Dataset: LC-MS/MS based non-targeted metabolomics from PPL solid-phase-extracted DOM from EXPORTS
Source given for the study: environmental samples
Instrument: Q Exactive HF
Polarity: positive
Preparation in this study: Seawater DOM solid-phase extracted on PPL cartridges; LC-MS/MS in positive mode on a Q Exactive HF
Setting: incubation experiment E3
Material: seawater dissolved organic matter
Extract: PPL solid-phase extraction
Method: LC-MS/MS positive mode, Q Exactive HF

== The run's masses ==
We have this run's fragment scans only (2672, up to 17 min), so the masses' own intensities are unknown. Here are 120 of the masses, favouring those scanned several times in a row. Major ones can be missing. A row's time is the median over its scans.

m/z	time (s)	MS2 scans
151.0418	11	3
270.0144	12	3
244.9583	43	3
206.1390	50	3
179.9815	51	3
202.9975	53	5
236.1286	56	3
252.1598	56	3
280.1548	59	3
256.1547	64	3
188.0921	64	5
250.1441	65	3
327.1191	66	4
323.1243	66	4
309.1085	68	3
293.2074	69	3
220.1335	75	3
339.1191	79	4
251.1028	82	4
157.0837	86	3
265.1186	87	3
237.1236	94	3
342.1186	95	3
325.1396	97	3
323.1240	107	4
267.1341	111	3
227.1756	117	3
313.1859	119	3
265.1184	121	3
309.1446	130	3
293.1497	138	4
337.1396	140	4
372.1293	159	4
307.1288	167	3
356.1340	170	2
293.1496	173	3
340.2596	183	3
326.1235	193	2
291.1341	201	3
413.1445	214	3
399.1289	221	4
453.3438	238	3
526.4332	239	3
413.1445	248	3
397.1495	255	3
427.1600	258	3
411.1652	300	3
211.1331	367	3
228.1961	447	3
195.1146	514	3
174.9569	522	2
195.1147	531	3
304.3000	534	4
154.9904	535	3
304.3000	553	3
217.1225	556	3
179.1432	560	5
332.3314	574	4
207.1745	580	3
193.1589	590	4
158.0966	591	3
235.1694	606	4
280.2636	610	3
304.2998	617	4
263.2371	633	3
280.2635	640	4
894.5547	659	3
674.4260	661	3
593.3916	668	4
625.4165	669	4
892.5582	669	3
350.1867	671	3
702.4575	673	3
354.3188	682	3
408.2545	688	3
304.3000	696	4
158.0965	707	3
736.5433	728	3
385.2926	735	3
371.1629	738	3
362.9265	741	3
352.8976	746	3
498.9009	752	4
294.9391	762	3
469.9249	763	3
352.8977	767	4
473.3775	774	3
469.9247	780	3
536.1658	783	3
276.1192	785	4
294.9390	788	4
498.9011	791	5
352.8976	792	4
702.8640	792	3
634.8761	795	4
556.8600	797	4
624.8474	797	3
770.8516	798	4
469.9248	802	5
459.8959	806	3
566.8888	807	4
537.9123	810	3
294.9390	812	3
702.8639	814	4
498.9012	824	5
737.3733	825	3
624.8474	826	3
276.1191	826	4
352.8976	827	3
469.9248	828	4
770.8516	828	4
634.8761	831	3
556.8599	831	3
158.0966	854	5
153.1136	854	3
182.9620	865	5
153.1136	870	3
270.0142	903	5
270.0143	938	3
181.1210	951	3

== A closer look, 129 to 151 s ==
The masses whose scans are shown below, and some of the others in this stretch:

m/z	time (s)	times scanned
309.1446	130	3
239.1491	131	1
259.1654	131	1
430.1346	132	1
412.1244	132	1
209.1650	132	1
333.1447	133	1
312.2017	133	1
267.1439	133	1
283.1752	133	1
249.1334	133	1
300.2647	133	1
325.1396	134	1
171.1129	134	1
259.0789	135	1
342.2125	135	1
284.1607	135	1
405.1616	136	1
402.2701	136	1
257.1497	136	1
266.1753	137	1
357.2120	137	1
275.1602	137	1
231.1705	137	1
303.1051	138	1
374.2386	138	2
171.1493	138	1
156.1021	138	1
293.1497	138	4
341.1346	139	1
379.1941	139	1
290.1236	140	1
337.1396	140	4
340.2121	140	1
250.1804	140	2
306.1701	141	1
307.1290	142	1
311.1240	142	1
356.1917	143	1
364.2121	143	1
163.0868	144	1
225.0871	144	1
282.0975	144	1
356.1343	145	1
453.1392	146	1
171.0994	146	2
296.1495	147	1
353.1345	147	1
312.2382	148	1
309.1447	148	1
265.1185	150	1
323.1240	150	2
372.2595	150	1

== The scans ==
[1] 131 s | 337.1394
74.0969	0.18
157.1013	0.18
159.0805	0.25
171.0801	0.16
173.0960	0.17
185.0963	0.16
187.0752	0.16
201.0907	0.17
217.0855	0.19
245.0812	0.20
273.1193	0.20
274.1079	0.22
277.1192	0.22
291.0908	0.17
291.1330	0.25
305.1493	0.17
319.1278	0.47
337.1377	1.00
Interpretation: Losses from the precursor: C2H4O2 to 277.1192. By mass alone: 159.0805 C11H11O+, 157.1013 C12H13+, 74.0969 C4H12N+.

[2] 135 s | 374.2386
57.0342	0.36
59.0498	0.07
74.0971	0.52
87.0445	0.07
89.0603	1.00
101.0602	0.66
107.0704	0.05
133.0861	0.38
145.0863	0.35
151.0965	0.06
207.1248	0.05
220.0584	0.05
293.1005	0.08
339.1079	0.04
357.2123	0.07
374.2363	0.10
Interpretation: Composition C15H36NO9+; not identified further. Class: Glycerolipids.
Peaks: 57.0342 C3H5O+; 59.0498 C3H7O+; 87.0445 C4H7O2+; 89.0603 C4H9O2+; 101.0602 C5H9O2+; 107.0704 C4H11O3+; 133.0861 C6H13O3+; 145.0863 C7H13O3+; 151.0965 C6H15O4+; 357.2123 C15H33O9+ loss of NH3; 374.2363 C15H36NO9+ (precursor)

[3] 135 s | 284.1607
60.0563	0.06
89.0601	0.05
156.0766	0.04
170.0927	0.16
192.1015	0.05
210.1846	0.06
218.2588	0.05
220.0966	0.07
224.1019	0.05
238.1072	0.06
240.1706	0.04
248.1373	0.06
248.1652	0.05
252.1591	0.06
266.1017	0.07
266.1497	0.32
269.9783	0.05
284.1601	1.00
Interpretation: Ion formula probably C13H22N3O4+. The call may need more than this one scan.

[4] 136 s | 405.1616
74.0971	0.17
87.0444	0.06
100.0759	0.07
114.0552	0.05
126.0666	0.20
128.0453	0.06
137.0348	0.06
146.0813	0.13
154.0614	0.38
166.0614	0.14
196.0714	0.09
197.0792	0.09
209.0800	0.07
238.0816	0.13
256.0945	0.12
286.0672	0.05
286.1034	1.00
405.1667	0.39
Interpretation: By mass alone: 154.0614 C6H8N3O2+, 146.0813 C6H12NO3+, 126.0666 C5H8N3O+, 114.0552 C5H8NO2+, 100.0759 C5H10NO+, 87.0444 C4H7O2+, 74.0971 C4H12N+.

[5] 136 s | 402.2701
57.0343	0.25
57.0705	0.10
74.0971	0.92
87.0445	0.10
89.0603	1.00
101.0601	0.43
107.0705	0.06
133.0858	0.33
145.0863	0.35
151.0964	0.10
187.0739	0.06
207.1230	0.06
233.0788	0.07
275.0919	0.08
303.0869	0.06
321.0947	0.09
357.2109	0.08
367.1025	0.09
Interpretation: By mass alone: 145.0863 C7H13O3+, 107.0705 C4H11O3+, 101.0601 C5H9O2+, 89.0603 C4H9O2+, 87.0445 C4H7O2+, 74.0971 C4H12N+, 57.0705 C4H9+. Possible markers: 89.0603 (polyethylene glycol unit).

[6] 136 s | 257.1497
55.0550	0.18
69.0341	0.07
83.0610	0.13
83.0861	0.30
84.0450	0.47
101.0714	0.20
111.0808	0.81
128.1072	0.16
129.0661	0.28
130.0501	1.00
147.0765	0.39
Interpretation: C12H21N2O4+; most likely C12H20N2O4 as [M+H]+. No structure assigned. Class: Carboxylic acids and derivatives.
Chance of each structure for C12H20N2O4 [M+H]+: 0.17 N(2)-[(2E)-3-methylhex-2-enoyl]-glutamine, CCCC(C)=CC(=O)NC(CCC(N)=O)C(=O)O; 0.06 5-amino-2-(hept-2-enoylamino)-5-oxopentanoic acid, CCCCC=CC(=O)NC(CCC(N)=O)C(=O)O (in silico); 0.77 none of these
Peaks: 55.0550 C4H7+; 69.0341 C4H5O+ loss of C8H16N2O3; 83.0610 C4H7N2+ loss of C8H14O4; 83.0861 C6H11+ loss of C6H10N2O4; 84.0450 C4H6NO+ loss of C8H15NO3; 101.0714 C4H9N2O+ loss of C8H12O3; 111.0808 C7H11O+ loss of C5H10N2O3; 128.1072 C7H14NO+ loss of C5H7NO3; 129.0661 C5H9N2O2+ loss of C7H12O2; 130.0501 C5H8NO3+ loss of C7H13NO; 147.0765 C5H11N2O3+ loss of C7H10O

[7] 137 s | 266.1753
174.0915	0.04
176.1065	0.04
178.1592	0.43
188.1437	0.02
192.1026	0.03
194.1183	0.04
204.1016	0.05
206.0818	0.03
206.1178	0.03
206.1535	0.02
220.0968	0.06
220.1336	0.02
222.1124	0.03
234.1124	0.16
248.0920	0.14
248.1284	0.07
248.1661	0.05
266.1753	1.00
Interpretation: Composition C15H24NO3+; not identified further.

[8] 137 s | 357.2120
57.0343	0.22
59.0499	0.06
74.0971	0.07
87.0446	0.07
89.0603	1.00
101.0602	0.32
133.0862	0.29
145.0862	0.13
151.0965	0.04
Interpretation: C15H33O9+; most likely C15H32O9 as [M+H]+. No structure assigned. Class: Glycerolipids.
Chance of each structure for C15H32O9 [M+H]+: 0.16 1,3-bis[2-[2-(2-hydroxyethoxy)ethoxy]ethoxy]propan-2-ol, OCCOCCOCCOCC(O)COCCOCCOCCO; 0.84 none of these
Peaks: 57.0343 C3H5O+; 59.0499 C3H7O+; 87.0446 C4H7O2+; 89.0603 C4H9O2+; 101.0602 C5H9O2+; 133.0862 C6H13O3+; 145.0862 C7H13O3+; 151.0965 C6H15O4+

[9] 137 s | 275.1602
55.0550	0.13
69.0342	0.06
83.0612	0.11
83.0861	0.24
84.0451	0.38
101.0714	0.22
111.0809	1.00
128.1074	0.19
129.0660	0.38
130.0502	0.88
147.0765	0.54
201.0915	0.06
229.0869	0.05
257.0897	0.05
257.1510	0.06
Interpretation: C12H23N2O5+; most likely C12H22N2O5 as [M+H]+. No structure assigned. Class: Carboxylic acids and derivatives.
Peaks: 55.0550 C4H7+; 69.0342 C4H5O+; 83.0612 C4H7N2+ loss of C8H16O5; 83.0861 C6H11+ loss of C6H12N2O5; 84.0451 C4H6NO+ loss of C8H17NO4; 101.0714 C4H9N2O+ loss of C8H14O4; 111.0809 C7H11O+ loss of C5H12N2O4; 128.1074 C7H14NO+ loss of C5H9NO4; 129.0660 C5H9N2O2+ loss of C7H14O3; 130.0502 C5H8NO3+ loss of C7H15NO2; 147.0765 C5H11N2O3+ loss of C7H12O2; 257.1510 C12H21N2O4+ loss of H2O

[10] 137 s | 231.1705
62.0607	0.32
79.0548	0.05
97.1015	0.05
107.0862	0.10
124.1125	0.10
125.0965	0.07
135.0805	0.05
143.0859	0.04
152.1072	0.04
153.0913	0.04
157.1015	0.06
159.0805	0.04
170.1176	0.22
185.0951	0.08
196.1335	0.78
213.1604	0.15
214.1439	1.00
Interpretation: Tentatively N'-(2-hydroxyethyl)nonanediamide, NC(=O)CCCCCCCC(=O)NCCO (C11H22N2O3, [M+H]+).
Chance of each structure for C11H22N2O3 [M+H]+: 0.51 N'-(2-hydroxyethyl)nonanediamide, NC(=O)CCCCCCCC(=O)NCCO; 0.49 none of these
Peaks: 62.0607 C2H8NO+ loss of C9H15NO2; 79.0548 C6H7+; 97.1015 C7H13+ loss of C4H10N2O3; 107.0862 C8H11+; 124.1125 C8H14N+ loss of C3H9NO3; 125.0965 C8H13O+ loss of C3H10N2O2; 135.0805 C9H11O+; 152.1072 C9H14NO+; 153.0913 C9H13O2+; 170.1176 C9H16NO2+ loss of C2H7NO; 196.1335 C11H18NO2+ loss of H2O + NH3; 213.1604 C11H21N2O2+ loss of H2O; 214.1439 C11H20NO3+ loss of NH3

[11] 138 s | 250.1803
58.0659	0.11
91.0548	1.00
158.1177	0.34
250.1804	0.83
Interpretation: C15H24NO2+; most likely C15H24NO2 as [M]+. No structure assigned.
Chance of each structure: 0.21 C[N+](C)(CCCCCC(=O)O)Cc1ccccc1 as [M]+ (in silico); 0.03 8-(benzylamino)octanoic acid, O=C(O)CCCCCCCNCc1ccccc1 as [M+H]+; 0.76 none of these
Peaks: 58.0659 C3H8N+ loss of C12H16O2; 91.0548 C7H7+ loss of C8H17NO2; 158.1177 C8H16NO2+ loss of C7H8; 250.1804 C15H24NO2+ (precursor)

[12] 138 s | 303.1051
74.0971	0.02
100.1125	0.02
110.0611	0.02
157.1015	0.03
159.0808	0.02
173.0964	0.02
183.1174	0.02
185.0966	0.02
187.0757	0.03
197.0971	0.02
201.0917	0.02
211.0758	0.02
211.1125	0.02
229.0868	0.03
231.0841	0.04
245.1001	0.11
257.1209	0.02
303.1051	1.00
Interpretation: By mass alone: 157.1015 C12H13+, 100.1125 C6H14N+, 74.0971 C4H12N+.

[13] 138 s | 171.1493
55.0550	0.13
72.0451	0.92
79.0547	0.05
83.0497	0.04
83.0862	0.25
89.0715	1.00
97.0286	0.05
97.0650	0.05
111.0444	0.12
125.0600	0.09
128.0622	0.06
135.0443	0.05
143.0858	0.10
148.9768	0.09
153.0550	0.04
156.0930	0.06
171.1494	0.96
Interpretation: C9H19N2O+; most likely C9H18N2O as [M+H]+. No structure assigned.
Chance of each structure for C9H18N2O [M+H]+: 0.43 3-Cyclohexyl-1,1-dimethylurea, CN(C)C(=O)NC1CCCCC1; 0.57 none of these
Peaks: 55.0550 C4H7+ loss of C5H12N2O; 72.0451 C3H6NO+ loss of C6H13N; 79.0547 C6H7+; 83.0497 C5H7O+ loss of C4H12N2; 83.0862 C6H11+ loss of C3H8N2O; 89.0715 C3H9N2O+ loss of C6H10; 97.0650 C6H9O+ loss of C3H10N2; 171.1494 C9H19N2O+ (precursor)

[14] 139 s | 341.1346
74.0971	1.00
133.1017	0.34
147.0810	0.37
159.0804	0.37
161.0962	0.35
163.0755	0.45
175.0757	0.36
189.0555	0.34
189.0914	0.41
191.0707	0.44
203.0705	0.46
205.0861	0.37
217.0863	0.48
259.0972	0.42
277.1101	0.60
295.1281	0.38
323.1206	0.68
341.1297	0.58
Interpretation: Likely calcium adduct ion: CaC9H25N4O7+.

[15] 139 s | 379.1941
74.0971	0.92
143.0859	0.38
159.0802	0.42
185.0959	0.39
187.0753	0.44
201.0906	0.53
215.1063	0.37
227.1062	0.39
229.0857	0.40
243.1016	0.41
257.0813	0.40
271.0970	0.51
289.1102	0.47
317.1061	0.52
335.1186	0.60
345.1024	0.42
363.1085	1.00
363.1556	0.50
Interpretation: Comes out with scan 8, and together they fit one molecule, C15H32O9, as [M+H]+ there and [M+Na]+ here. So this ion is probably C15H32NaO9+.

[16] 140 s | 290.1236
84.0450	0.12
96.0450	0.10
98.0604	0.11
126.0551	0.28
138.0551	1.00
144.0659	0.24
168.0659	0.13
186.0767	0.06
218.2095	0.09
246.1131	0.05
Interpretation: Composition C12H20NO7+; not identified further. Class: Organooxygen compounds.
Peaks: 84.0450 C4H6NO+; 96.0450 C5H6NO+ loss of C7H14O6; 98.0604 C5H8NO+ loss of C7H12O6; 126.0551 C6H8NO2+ loss of C6H12O5; 138.0551 C7H8NO2+ loss of C5H12O5; 144.0659 C6H10NO3+ loss of C6H10O4; 168.0659 C8H10NO3+ loss of C4H10O4; 186.0767 C8H12NO4+ loss of C4H8O3

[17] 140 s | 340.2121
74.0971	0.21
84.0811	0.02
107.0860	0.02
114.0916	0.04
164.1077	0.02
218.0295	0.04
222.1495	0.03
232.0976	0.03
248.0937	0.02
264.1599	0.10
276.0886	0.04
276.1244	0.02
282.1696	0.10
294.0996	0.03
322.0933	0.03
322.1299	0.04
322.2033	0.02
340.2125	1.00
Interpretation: Ion formula probably C18H30NO5+.
Peaks: 74.0971 C4H12N+; 84.0811 C5H10N+; 107.0860 C8H11+; 114.0916 C6H12NO+; 164.1077 C10H14NO+ loss of C8H16O4; 222.1495 C13H20NO2+ loss of C5H10O3; 264.1599 C15H22NO3+ loss of C3H8O2; 322.2033 C18H28NO4+ loss of H2O; 340.2125 C18H30NO5+ (precursor)

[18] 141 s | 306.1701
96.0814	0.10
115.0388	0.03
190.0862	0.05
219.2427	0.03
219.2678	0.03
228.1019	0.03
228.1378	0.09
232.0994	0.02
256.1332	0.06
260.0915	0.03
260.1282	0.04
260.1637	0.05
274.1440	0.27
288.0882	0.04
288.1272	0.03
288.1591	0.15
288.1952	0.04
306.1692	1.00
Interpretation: Losses from the precursor: CH4O to 274.1440, C2H6O to 260.1282. By mass alone: 96.0814 C6H10N+.

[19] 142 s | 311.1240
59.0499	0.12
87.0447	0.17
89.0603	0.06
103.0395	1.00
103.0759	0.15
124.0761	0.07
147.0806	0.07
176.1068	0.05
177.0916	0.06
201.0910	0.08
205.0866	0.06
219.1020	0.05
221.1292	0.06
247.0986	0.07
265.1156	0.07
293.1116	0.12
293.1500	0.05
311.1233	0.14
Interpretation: C14H19N2O6+; most likely C14H18N2O6 as [M+H]+. No structure assigned.
Peaks: 59.0499 C3H7O+; 87.0447 C4H7O2+; 89.0603 C4H9O2+; 103.0395 C4H7O3+; 103.0759 C5H11O2+; 124.0761 C7H10NO+ loss of C7H9NO5; 147.0806 C10H11O+ loss of C4H8N2O5; 176.1068 C11H14NO+ loss of C3H5NO5; 177.0916 C11H13O2+ loss of C3H6N2O4; 201.0910 C13H13O2+ loss of CH6N2O4; 205.0866 C12H13O3+ loss of C2H6N2O3; 219.1020 C13H15O3+ loss of CH4N2O3; 221.1292 C12H17N2O2+ loss of C2H2O4; 311.1233 C14H19N2O6+ (precursor)

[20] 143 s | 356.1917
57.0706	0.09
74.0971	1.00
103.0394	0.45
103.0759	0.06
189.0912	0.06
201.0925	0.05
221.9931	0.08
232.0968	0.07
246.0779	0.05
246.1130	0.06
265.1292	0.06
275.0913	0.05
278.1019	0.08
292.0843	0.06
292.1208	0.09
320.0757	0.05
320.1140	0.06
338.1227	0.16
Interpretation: Ion formula probably C14H30NO9+. The call may need more than this one scan.
Peaks: 57.0706 C4H9+; 103.0394 C4H7O3+; 103.0759 C5H11O2+; 189.0912 C12H13O2+; 265.1292 C11H21O7+ loss of C3H9NO2

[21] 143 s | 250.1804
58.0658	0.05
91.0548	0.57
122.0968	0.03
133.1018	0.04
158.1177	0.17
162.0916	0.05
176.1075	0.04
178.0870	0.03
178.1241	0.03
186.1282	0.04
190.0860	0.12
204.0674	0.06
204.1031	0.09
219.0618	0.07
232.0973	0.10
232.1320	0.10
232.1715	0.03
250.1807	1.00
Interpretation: Composition C15H24NO2+; not identified further.
Chance of each structure for C15H23NO2 [M+H]+: 0.26 8-(benzylamino)octanoic acid, O=C(O)CCCCCCCNCc1ccccc1; 0.10 6-(1-phenylpropan-2-ylamino)hexanoic acid, CC(Cc1ccccc1)NCCCCCC(=O)O; 0.64 none of these
Peaks: 58.0658 C3H8N+ loss of C12H16O2; 91.0548 C7H7+ loss of C8H17NO2; 122.0968 C8H12N+ loss of C7H12O2; 133.1018 C10H13+ loss of C5H11NO2; 158.1177 C8H16NO2+ loss of C7H8; 162.0916 C10H12NO+ loss of C5H12O; 176.1075 C11H14NO+ loss of C4H10O; 178.0870 C10H12NO2+ loss of C5H12; 178.1241 C11H16NO+ loss of C4H8O; 186.1282 C13H16N+; 250.1807 C15H24NO2+ (precursor)

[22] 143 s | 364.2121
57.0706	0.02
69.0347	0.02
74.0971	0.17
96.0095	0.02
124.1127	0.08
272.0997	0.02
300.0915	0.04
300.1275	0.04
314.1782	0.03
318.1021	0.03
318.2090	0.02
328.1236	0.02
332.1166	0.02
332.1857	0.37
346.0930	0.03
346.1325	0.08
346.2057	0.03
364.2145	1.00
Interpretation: Ion formula probably C20H30NO5+.
Peaks: 57.0706 C4H9+; 69.0347 C4H5O+; 74.0971 C4H12N+; 124.1127 C8H14N+; 332.1857 C19H26NO4+ loss of CH4O; 364.2145 C20H30NO5+ (precursor)

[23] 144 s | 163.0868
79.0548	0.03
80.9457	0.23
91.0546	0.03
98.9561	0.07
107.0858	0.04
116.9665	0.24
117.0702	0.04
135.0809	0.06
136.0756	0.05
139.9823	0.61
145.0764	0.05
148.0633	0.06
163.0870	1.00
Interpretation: Ion formula probably C9H11N2O+. Some main peaks are unassigned, so the spectrum may be mixed.

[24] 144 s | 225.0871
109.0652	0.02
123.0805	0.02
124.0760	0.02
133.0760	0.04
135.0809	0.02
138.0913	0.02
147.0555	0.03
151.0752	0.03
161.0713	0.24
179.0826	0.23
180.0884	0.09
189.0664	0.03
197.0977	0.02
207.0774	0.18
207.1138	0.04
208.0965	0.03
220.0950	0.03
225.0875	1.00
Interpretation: Composition C10H13N2O4+; not identified further.
Chance of each structure for C10H12N2O4 [M+H]+: 0.21 3-[5-(2-carboxyethyl)pyrazin-2-yl]propanoic acid, O=C(O)CCc1cnc(CCC(=O)O)cn1; 0.79 none of these
Peaks: 109.0652 C7H9O+ loss of C3H4N2O3; 123.0805 C8H11O+ loss of C2H2N2O3; 124.0760 C7H10NO+ loss of C3H3NO3; 133.0760 C8H9N2+ loss of C2H4O4; 135.0809 C9H11O+ loss of CH2N2O3; 138.0913 C8H12NO+ loss of C2HNO3; 147.0555 C8H7N2O+ loss of C2H6O3; 151.0752 C9H11O2+ loss of CH2N2O2; 161.0713 C9H9N2O+ loss of CH2O2 + H2O; 179.0826 C9H11N2O2+ loss of CH2O2; 189.0664 C10H9N2O2+ loss of 2 H2O; 207.0774 C10H11N2O3+ loss of H2O; 225.0875 C10H13N2O4+ (precursor)

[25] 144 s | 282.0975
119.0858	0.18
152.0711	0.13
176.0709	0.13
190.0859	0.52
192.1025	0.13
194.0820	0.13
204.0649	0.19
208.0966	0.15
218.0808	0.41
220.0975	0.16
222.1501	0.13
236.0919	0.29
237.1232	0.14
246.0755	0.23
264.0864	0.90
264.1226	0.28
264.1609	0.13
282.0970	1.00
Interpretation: C13H16NO6+; most likely C13H15NO6 as [M+H]+. No structure assigned.

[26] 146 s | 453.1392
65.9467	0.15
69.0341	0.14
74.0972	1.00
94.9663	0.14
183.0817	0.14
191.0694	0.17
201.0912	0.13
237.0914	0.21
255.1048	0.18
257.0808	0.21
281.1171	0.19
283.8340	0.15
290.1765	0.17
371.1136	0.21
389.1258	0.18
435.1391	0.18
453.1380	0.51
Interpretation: By mass alone: 74.0972 C4H12N+, 69.0341 C4H5O+.

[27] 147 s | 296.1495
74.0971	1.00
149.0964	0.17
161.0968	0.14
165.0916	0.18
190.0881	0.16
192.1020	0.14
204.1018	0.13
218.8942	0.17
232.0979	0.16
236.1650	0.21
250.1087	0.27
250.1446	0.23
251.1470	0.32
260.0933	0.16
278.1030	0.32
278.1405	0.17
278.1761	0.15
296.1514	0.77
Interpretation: Ion formula probably C15H22NO5+. The call may need more than this one scan.
Peaks: 74.0971 C4H12N+; 149.0964 C10H13O+ loss of C5H9NO4; 161.0968 C11H13O+ loss of C4H9NO4; 165.0916 C10H13O2+ loss of C5H9NO3; 192.1020 C11H14NO2+ loss of C4H8O3; 204.1018 C12H14NO2+ loss of C3H8O3; 232.0979 C13H14NO3+; 250.1087 C13H16NO4+ loss of C2H6O; 250.1446 C14H20NO3+ loss of CH2O2; 278.1405 C15H20NO4+ loss of H2O; 296.1514 C15H22NO5+ (precursor)

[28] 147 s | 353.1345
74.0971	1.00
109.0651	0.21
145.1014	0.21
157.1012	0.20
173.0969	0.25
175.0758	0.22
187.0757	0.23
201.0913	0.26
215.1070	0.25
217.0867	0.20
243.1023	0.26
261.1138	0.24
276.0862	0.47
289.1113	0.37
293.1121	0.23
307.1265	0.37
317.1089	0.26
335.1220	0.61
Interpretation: Ion formula probably C16H21N2O7+. A better scan would help confirm this.
Peaks: 74.0971 C4H12N+; 109.0651 C7H9O+; 145.1014 C11H13+; 157.1012 C12H13+ loss of C4H8N2O7; 173.0969 C12H13O+ loss of C4H8N2O6; 175.0758 C11H11O2+ loss of C5H10N2O5; 187.0757 C12H11O2+ loss of C4H10N2O5; 201.0913 C13H13O2+ loss of C3H8N2O5; 215.1070 C14H15O2+ loss of C2H6N2O5; 217.0867 C13H13O3+ loss of C3H8N2O4; 243.1023 C15H15O3+ loss of CH6N2O4; 261.1138 C15H17O4+ loss of CH4N2O3

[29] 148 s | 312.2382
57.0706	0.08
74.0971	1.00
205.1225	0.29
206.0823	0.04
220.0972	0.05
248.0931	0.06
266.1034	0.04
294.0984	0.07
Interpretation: By mass alone: 74.0971 C4H12N+, 57.0706 C4H9+.

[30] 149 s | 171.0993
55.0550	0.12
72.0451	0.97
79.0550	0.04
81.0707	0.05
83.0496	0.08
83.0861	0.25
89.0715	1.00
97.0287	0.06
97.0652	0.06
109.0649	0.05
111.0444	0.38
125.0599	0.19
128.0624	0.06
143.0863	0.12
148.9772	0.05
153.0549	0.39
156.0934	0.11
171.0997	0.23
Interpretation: By mass alone: 125.0599 C7H9O2+, 111.0444 C6H7O2+, 97.0652 C6H9O+, 97.0287 C5H5O2+.

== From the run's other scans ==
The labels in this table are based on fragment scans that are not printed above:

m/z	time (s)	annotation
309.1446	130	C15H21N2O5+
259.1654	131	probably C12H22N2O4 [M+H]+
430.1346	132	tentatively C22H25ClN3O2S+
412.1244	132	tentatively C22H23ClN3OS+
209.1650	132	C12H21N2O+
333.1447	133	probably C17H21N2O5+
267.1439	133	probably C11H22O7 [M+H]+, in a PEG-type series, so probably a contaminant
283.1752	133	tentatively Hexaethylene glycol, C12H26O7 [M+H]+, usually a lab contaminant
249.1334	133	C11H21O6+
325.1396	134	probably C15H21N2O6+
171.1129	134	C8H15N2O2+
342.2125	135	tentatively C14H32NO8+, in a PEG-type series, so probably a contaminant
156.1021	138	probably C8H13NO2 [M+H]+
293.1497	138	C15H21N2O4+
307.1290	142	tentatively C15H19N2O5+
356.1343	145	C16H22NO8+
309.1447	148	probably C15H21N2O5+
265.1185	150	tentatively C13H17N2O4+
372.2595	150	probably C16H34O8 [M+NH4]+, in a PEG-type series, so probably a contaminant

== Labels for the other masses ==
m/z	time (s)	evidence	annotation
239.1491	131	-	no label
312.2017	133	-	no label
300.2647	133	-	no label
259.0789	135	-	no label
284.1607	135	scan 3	tentatively C13H22N3O4+
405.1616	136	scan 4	no label
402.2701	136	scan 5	no label
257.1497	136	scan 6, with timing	probably [M+H-H2O]+ of the molecule that gives 275.1602 (C12H22N2O5)
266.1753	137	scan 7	probably C15H24NO3+
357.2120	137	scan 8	probably C15H32O9 [M+H]+, in a PEG-type series, so probably a contaminant
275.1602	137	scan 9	probably C12H22N2O5 [M+H]+
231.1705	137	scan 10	tentatively N'-(2-hydroxyethyl)nonanediamide, C11H22N2O3 [M+H]+
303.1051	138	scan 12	no label
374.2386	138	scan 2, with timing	probably [M+NH4]+ of the molecule that gives 357.2120 (C15H32O9), in a PEG-type series, so probably a contaminant
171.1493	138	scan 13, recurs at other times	probably C9H18N2O [M+H]+ (perhaps background, or a peak's tail)
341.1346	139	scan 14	probably a calcium adduct ion
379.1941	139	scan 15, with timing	probably [M+Na]+ of the molecule that gives 357.2120 (C15H32O9), in a PEG-type series, so probably a contaminant
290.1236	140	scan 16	C12H20NO7+
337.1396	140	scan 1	no label
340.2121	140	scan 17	tentatively C18H30NO5+
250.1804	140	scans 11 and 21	probably C15H24NO2 [M]+
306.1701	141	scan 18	no label
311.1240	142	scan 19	probably C14H18N2O6 [M+H]+
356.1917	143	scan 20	tentatively C14H30NO9+
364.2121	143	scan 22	tentatively C20H30NO5+
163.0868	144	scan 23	tentatively C9H11N2O+ (the spectrum may be mixed)
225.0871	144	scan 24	C10H13N2O4+
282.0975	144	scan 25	probably C13H15NO6 [M+H]+
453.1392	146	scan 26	no label
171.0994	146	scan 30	no label
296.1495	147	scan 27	tentatively C15H22NO5+
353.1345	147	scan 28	tentatively C16H21N2O7+
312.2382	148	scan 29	no label
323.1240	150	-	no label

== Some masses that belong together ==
- At 137 s, 3 masses probably come from one molecule, C15H32O9, in a PEG-type series, so probably a contaminant: 357.2120 [M+H]+, 379.1941 [M+Na]+ and 374.2386 [M+NH4]+.
- At 137 s, 2 masses probably come from one molecule, C12H22N2O5: 275.1602 [M+H]+ and 257.1497 [M+H-H2O]+.